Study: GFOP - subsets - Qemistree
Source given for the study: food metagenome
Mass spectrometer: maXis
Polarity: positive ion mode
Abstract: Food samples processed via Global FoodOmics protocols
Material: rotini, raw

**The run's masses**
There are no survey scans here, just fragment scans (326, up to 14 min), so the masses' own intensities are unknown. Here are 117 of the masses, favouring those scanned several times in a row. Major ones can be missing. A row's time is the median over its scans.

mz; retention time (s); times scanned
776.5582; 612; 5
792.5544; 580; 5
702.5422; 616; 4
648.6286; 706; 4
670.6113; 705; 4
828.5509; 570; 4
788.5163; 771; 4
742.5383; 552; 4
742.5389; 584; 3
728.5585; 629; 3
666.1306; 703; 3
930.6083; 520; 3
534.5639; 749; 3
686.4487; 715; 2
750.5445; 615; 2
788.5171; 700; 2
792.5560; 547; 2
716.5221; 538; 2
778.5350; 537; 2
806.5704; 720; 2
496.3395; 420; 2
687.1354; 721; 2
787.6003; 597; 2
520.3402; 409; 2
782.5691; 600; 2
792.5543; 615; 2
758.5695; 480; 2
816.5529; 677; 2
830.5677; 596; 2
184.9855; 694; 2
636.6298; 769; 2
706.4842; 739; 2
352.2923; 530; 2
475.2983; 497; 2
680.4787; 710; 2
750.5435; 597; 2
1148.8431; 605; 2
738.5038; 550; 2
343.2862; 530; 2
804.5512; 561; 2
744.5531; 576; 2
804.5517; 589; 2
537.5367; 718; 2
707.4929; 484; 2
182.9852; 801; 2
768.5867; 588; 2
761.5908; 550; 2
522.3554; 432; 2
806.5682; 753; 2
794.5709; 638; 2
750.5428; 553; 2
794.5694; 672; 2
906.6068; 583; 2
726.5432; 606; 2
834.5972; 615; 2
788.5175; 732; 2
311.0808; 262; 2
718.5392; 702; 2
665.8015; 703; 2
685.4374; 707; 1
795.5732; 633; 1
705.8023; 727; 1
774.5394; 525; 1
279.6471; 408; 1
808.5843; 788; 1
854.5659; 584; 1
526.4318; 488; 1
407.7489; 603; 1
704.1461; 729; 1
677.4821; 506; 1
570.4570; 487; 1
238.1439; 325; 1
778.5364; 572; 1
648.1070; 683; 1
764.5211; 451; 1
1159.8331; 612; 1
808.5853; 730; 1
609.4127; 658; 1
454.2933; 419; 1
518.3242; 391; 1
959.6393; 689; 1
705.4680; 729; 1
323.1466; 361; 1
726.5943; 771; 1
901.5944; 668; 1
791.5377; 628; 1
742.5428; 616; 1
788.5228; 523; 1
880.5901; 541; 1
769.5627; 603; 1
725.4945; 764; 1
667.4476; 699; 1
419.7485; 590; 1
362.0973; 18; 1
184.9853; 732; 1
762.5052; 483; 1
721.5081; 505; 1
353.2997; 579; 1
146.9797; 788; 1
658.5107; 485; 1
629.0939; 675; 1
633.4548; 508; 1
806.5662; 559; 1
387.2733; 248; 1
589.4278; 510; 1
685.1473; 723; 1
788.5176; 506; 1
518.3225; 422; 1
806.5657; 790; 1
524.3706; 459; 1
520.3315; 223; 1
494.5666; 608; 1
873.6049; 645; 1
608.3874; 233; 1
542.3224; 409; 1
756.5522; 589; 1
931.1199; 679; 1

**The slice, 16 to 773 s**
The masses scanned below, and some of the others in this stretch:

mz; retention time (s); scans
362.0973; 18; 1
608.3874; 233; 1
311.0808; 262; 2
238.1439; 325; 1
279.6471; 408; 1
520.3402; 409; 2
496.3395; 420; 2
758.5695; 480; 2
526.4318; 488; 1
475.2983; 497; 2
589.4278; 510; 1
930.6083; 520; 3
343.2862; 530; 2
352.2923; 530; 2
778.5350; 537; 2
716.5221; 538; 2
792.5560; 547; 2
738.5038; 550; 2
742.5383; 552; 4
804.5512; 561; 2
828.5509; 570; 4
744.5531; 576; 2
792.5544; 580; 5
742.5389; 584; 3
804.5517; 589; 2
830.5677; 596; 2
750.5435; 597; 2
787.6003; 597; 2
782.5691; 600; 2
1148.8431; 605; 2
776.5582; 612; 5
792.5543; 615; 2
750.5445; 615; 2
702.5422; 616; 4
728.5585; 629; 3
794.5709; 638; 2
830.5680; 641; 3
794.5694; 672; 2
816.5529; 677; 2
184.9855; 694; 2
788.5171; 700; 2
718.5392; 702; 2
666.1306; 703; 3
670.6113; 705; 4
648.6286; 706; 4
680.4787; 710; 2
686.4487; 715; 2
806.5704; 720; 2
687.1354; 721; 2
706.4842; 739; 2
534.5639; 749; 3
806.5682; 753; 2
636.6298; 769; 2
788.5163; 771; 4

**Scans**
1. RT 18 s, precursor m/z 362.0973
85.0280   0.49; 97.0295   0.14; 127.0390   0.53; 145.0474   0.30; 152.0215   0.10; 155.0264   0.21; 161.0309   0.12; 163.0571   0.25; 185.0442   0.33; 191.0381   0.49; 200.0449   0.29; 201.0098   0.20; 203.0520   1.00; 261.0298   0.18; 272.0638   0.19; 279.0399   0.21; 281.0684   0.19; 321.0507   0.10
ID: Precursor loses C6H10O5 to 200.0449. Fragments with one fitting formula: 127.0390 C6H7O3+, 85.0280 C4H5O2+. No confident formula. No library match.

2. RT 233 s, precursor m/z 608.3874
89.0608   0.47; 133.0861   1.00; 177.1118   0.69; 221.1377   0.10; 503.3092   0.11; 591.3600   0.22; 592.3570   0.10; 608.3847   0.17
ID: [M+NH4]+ of C26H54O14, probably HO-PEG13-OH, OCCOCCOCCOCCOCCOCCOCCOCCOCCOCCOCCOCCOCCO. Confidence 0.83. Likely class: Organooxygen compounds.
Candidates for C26H54O14 [M+NH4]+, with the chance of each: HO-PEG13-OH, OCCOCCOCCOCCOCCOCCOCCOCCOCCOCCOCCOCCOCCO, p=0.83; not listed, p=0.17
Peak formulas, by exact mass: 133.0861 = C6H13O3+ from *CCOCCOCCO; 177.1118 = C8H17O4+ from *CCOCCOCCOCCO; 221.1377 = C10H21O5+ from *CCOCCOCCOCCOCCO; 503.3092 = C25H45NO9+•; 591.3600 = C26H55O14+ loss of NH3; 592.3570 = C25H54NO14+ loss of CH4; 608.3847 = C26H58NO14+ precursor

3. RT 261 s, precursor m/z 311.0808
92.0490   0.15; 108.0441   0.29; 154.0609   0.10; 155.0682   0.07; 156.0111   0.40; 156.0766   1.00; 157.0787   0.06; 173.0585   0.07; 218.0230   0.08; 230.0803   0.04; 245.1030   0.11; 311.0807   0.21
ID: [M+H]+ of C12H14N4O4S, probably Sulfadimethoxine, COc1cc(NS(=O)(=O)c2ccc(N)cc2)nc(OC)n1. Confidence 0.79. Likely class: Benzene and substituted derivatives.
Candidates for C12H14N4O4S [M+H]+, with the chance of each: Sulfadimethoxine, COc1cc(NS(=O)(=O)c2ccc(N)cc2)nc(OC)n1, p=0.79; sulphamoprine, COc1cc(OC)nc(NS(=O)(=O)c2ccc(N)cc2)n1, p=0.09; Sulfadoxine, COc1ncnc(NS(=O)(=O)c2ccc(N)cc2)c1OC, p=0.05; not listed, p=0.07
Peak formulas, by exact mass: 92.0490 = C6H6N+ from *c1ccc(N)cc1; 108.0441 = C6H6NO+; 154.0609 = C6H8N3O2+ from *Nc1cc(OC)nc(OC)n1; 156.0111 = C6H6NO2S+ from *S(=O)(=O)c1ccc(N)cc1; 156.0766 = C6H10N3O2+ from *Nc1cc(OC)nc(OC)n1; 218.0230 = C6H8N3O4S+ from *S(=O)(=O)Nc1cc(OC)nc(OC)n1; 245.1030 = C12H13N4O2+ loss of H2O2S; 311.0807 = C12H15N4O4S+ precursor

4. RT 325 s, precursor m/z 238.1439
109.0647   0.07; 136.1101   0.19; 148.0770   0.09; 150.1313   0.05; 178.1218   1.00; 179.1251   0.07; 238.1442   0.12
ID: C13H20NO3+; most likely C13H19NO3 as [M+H]+. No structure assigned. Confidence 0.86.
Peak formulas, by exact mass: 109.0647 = C7H9O+; 178.1218 = C11H16NO+ loss of C2H4O2; 238.1442 = C13H20NO3+ precursor

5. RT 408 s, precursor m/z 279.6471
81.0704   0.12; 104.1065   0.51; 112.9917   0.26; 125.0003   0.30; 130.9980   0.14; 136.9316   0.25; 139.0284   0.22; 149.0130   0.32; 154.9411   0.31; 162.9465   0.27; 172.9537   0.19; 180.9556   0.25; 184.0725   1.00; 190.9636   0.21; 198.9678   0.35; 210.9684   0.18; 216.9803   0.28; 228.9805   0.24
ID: No confident formula. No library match.

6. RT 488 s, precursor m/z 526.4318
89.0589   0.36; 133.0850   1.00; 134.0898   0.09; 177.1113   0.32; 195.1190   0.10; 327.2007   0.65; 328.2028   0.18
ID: C27H60NO8+; most likely C27H56O8 as [M+NH4]+. No structure assigned. Confidence 0.73. Likely class: Organooxygen compounds. This scan alone may not settle the call.
Candidates for C27H56O8 [M+NH4]+, with the chance of each: CCCCCCCCCCCCCOCCOCCOCCOCCOCCOCCOCCO, p=0.13; CC(C)CCCCCCCCCCOCCOCCOCCOCCOCCOCCOCCO, p=0.11; not listed, p=0.76
Peak formulas, by exact mass: 327.2007 = C14H31O8+

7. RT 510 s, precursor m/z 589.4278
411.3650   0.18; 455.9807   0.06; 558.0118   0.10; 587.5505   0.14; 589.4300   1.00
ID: Ion formula probably C30H62NaO9+. Another ion of the same compound would help confirm this.

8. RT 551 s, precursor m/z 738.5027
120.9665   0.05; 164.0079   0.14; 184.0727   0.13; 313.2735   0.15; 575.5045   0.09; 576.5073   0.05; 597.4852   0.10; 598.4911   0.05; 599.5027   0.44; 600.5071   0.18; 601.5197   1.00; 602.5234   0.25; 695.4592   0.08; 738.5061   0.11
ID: Ion formula probably C39H74NNaO8P+. Confidence 0.86.
Peak formulas, by exact mass: 164.0079 = C2H8NNaO4P+; 313.2735 = C19H37O3+; 575.5045 = C37H67O4+; 597.4852 = C37H66NaO4+; 599.5027 = C37H68NaO4+; 695.4592 = C37H69NaO8P+ loss of C2H5N; 738.5061 = C39H74NNaO8P+ precursor

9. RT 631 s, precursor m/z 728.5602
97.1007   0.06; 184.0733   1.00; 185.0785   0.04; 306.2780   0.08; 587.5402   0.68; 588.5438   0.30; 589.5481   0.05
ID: Ion formula C41H79NO7P+; adduct and structure open. Confidence 0.98. Likely class: Glycerophospholipids.
Peak formulas, by exact mass: 97.1007 = C7H13+; 306.2780 = C20H36NO+; 587.5402 = C39H71O3+

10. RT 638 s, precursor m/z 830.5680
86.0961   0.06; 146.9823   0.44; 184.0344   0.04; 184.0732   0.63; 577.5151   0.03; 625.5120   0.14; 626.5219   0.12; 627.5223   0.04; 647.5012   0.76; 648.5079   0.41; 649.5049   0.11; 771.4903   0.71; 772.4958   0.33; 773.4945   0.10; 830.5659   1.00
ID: Lipid PC 38:5 (C46H82NO8P, [M+Na]+); chains and positions are not fixed. Confidence 0.93.
Peak formulas, by exact mass: 86.0961 = C5H12N+; 146.9823 = C2H5NaO4P+; 577.5151 = C35H70NaO4+; 626.5219 = C35H74NNaO4P+; 771.4903 = C43H73NaO8P+ loss of C3H9N; 830.5659 = C46H82NNaO8P+ precursor

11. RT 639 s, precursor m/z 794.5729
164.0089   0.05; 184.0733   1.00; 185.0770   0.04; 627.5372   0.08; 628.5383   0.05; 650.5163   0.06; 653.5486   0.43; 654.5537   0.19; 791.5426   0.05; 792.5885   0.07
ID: Ion formula C45H81NO8P+; adduct and structure open. Confidence 0.99. Likely class: Glycerophospholipids.
Peak formulas, by exact mass: 650.5163 = C42H68NO4+

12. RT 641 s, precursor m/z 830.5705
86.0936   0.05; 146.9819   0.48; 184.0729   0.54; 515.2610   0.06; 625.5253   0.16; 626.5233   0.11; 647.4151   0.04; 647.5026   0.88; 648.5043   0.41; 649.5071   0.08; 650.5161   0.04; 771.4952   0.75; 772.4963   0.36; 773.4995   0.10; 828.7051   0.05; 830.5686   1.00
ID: Lipid PC 38:5 (C46H82NO8P, [M+Na]+); chains and positions are not fixed. Confidence 0.93.
Peak formulas, by exact mass: 146.9819 = C2H5NaO4P+; 626.5233 = C35H74NNaO4P+; 771.4952 = C43H73NaO8P+ loss of C3H9N; 830.5686 = C46H82NNaO8P+ precursor

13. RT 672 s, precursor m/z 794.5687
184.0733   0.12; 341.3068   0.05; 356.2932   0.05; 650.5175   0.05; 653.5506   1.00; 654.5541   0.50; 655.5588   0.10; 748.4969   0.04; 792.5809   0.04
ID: Ion formula C45H81NO8P+; adduct and structure open. Confidence 1.00. Likely class: Glycerophospholipids.
Peak formulas, by exact mass: 341.3068 = C21H41O3+; 356.2932 = C24H38NO+; 653.5506 = C43H73O4+

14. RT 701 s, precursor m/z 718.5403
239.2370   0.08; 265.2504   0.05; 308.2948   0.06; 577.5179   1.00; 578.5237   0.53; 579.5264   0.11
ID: [M+H]+ of PE 34:1, C39H76NO8P (rule-based lipid annotation). Only the total of carbons and double bonds is known.
Peak formulas, by exact mass: 239.2370 = C16H31O+; 308.2948 = C20H38NO+; 577.5179 = C37H69O4+

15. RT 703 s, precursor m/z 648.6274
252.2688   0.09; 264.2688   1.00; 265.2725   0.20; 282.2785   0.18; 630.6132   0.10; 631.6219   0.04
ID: Cer 18:1;O2/24:1, C42H81NO3, [M+H]+; ceramide by its class-specific fragments.
Peak formulas, by exact mass: 252.2688 = C17H34N+; 264.2688 = C18H34N+; 282.2785 = C18H36NO+

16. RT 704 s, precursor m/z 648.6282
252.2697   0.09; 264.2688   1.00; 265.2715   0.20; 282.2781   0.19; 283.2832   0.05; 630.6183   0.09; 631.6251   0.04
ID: Fragments are those of a ceramide. Mass fits Cer 18:1;O2/24:1, C42H81NO3, as [M+H]+. Double-bond positions are not determined.
Peak formulas, by exact mass: 252.2697 = C17H34N+; 264.2688 = C18H34N+; 282.2781 = C18H36NO+; 630.6183 = C42H80NO2+ loss of H2O

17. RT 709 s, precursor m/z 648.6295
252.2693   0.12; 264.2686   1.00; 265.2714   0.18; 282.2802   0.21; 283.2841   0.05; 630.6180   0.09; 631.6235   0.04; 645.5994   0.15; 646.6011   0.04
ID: Cer 18:1;O2/24:1, C42H81NO3, [M+H]+; ceramide by its class-specific fragments.
Peak formulas, by exact mass: 252.2693 = C17H34N+; 264.2686 = C18H34N+; 282.2802 = C18H36NO+; 630.6180 = C42H80NO2+ loss of H2O

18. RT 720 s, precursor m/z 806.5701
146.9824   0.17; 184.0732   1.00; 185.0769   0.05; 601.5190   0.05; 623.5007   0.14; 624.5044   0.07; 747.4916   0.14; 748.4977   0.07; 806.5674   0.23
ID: C46H81NO8P+; most likely C46H80NO8P as [M+H]+. No structure assigned. Confidence 0.93. Likely class: Glycerophospholipids.
Peak formulas, by exact mass: 601.5190 = C39H69O4+

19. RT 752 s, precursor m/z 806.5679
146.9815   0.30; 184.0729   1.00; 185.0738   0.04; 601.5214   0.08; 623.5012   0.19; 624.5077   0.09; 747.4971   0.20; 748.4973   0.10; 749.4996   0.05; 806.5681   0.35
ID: C46H81NO8P+; most likely C46H80NO8P as [M+H]+. No structure assigned. Confidence 0.95.
Peak formulas, by exact mass: 747.4971 = C43H72O8P+ loss of C3H9N; 806.5681 = C46H81NO8P+ precursor

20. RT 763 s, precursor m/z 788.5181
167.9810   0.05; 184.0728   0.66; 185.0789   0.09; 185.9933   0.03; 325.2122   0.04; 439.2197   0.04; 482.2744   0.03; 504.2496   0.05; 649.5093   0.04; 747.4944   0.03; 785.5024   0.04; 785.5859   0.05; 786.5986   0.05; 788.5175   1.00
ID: Precursor ion composition C45H75NO8P+; no structure assigned.
Peak formulas, by exact mass: 325.2122 = C15H34O5P+; 504.2496 = C27H39NO6P+; 747.4944 = C43H72O8P+ loss of C2H3N; 788.5175 = C45H75NO8P+ precursor

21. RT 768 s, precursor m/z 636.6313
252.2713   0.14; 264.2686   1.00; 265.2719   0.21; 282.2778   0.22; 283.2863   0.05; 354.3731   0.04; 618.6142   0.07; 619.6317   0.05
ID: Fragments are those of a ceramide. Mass fits Cer 18:1;O2/23:0, C41H81NO3, as [M+H]+.
Peak formulas, by exact mass: 264.2686 = C18H34N+; 282.2778 = C18H36NO+; 354.3731 = C23H48NO+

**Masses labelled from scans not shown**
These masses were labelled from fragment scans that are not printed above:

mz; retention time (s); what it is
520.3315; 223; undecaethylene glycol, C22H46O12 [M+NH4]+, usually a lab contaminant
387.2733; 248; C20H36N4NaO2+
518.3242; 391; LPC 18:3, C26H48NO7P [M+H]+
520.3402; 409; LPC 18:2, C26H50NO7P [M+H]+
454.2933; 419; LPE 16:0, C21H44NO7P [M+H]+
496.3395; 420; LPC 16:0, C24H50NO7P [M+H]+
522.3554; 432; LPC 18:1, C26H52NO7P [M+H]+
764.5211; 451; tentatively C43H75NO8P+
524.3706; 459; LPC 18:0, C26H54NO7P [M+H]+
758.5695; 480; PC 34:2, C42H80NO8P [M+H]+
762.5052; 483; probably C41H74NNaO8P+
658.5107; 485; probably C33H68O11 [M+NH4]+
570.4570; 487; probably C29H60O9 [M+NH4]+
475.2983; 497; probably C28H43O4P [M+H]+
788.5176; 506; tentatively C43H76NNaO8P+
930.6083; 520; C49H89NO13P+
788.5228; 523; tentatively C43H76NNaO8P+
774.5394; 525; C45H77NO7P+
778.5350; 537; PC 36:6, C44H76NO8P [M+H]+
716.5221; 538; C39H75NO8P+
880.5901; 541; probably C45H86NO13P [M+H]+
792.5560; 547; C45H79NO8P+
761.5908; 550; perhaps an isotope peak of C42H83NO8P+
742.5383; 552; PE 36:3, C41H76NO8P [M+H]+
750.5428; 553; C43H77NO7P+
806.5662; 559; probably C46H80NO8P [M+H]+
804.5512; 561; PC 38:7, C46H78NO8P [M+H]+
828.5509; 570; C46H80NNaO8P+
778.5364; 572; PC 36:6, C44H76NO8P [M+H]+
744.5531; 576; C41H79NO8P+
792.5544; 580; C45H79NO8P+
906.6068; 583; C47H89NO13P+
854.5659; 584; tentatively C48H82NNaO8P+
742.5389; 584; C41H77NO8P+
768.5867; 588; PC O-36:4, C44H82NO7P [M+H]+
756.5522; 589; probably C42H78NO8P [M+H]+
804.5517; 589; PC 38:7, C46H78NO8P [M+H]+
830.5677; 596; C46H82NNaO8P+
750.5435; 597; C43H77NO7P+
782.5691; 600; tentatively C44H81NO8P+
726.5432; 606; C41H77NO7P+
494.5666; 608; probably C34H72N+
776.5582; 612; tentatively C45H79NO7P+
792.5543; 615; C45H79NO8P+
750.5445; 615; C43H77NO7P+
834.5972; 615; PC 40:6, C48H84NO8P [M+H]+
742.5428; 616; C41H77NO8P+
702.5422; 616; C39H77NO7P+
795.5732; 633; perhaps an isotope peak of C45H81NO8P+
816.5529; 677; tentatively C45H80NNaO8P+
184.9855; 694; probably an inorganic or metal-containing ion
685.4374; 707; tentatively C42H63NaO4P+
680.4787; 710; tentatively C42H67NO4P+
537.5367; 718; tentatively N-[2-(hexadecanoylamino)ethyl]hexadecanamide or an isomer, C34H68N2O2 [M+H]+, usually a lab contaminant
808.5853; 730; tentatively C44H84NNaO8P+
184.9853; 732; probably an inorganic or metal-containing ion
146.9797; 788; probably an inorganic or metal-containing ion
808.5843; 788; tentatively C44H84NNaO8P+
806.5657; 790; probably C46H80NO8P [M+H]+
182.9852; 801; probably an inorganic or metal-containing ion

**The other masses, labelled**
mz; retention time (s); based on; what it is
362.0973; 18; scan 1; unknown
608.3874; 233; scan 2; likely HO-PEG13-OH, C26H54O14 [M+NH4]+, usually a lab contaminant
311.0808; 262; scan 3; likely Sulfadimethoxine, C12H14N4O4S [M+H]+, often an added standard
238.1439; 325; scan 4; probably C13H19NO3 [M+H]+
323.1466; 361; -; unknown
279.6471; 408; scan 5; unknown
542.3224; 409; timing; probably [M+Na]+ of the molecule that gives 520.3402 (LPC 18:2)
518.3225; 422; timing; probably [M+Na]+ of the molecule that gives 496.3395 (LPC 16:0)
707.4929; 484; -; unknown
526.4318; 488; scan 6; probably C27H56O8 [M+NH4]+
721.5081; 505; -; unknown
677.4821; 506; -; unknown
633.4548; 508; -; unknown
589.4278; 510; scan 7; tentatively C30H62NaO9+
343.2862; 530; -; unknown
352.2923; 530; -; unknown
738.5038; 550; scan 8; tentatively C39H74NNaO8P+
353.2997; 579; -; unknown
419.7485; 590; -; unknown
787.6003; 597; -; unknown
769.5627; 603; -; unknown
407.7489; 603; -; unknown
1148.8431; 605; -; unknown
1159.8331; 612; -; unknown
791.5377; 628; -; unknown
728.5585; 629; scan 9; C41H79NO7P+
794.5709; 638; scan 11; C45H81NO8P+
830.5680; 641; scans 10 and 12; PC 38:5, C46H82NO8P [M+Na]+
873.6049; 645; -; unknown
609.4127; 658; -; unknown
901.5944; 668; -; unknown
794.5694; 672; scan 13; C45H81NO8P+
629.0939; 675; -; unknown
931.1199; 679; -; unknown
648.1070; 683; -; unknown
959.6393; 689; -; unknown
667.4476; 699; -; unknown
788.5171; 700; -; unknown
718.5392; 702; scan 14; PE 34:1, C39H76NO8P [M+H]+
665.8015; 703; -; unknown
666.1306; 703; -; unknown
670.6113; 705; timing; probably [M+Na]+ of the molecule that gives 648.6286 (Cer 18:1;O2/24:1)
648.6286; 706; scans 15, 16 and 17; Cer 18:1;O2/24:1, C42H81NO3 [M+H]+
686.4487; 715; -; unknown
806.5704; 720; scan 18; probably C46H80NO8P [M+H]+
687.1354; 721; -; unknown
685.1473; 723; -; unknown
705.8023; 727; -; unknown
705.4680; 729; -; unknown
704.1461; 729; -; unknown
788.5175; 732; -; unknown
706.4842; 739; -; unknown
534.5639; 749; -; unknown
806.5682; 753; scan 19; probably C46H80NO8P [M+H]+
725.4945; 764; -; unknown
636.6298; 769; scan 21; Cer 18:1;O2/23:0, C41H81NO3 [M+H]+
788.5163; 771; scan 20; C45H75NO8P+
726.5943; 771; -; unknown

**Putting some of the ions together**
- At 409 s, 2 masses probably come from one molecule, LPC 18:2 (C26H50NO7P): 520.3402 [M+H]+ and 542.3224 [M+Na]+.
- At 420 s, 2 masses probably come from one molecule, LPC 16:0 (C24H50NO7P): 496.3395 [M+H]+ and 518.3225 [M+Na]+.
- At 706 s, 2 masses probably come from one molecule, Cer 18:1;O2/24:1 (C42H81NO3): 648.6286 [M+H]+ and 670.6113 [M+Na]+.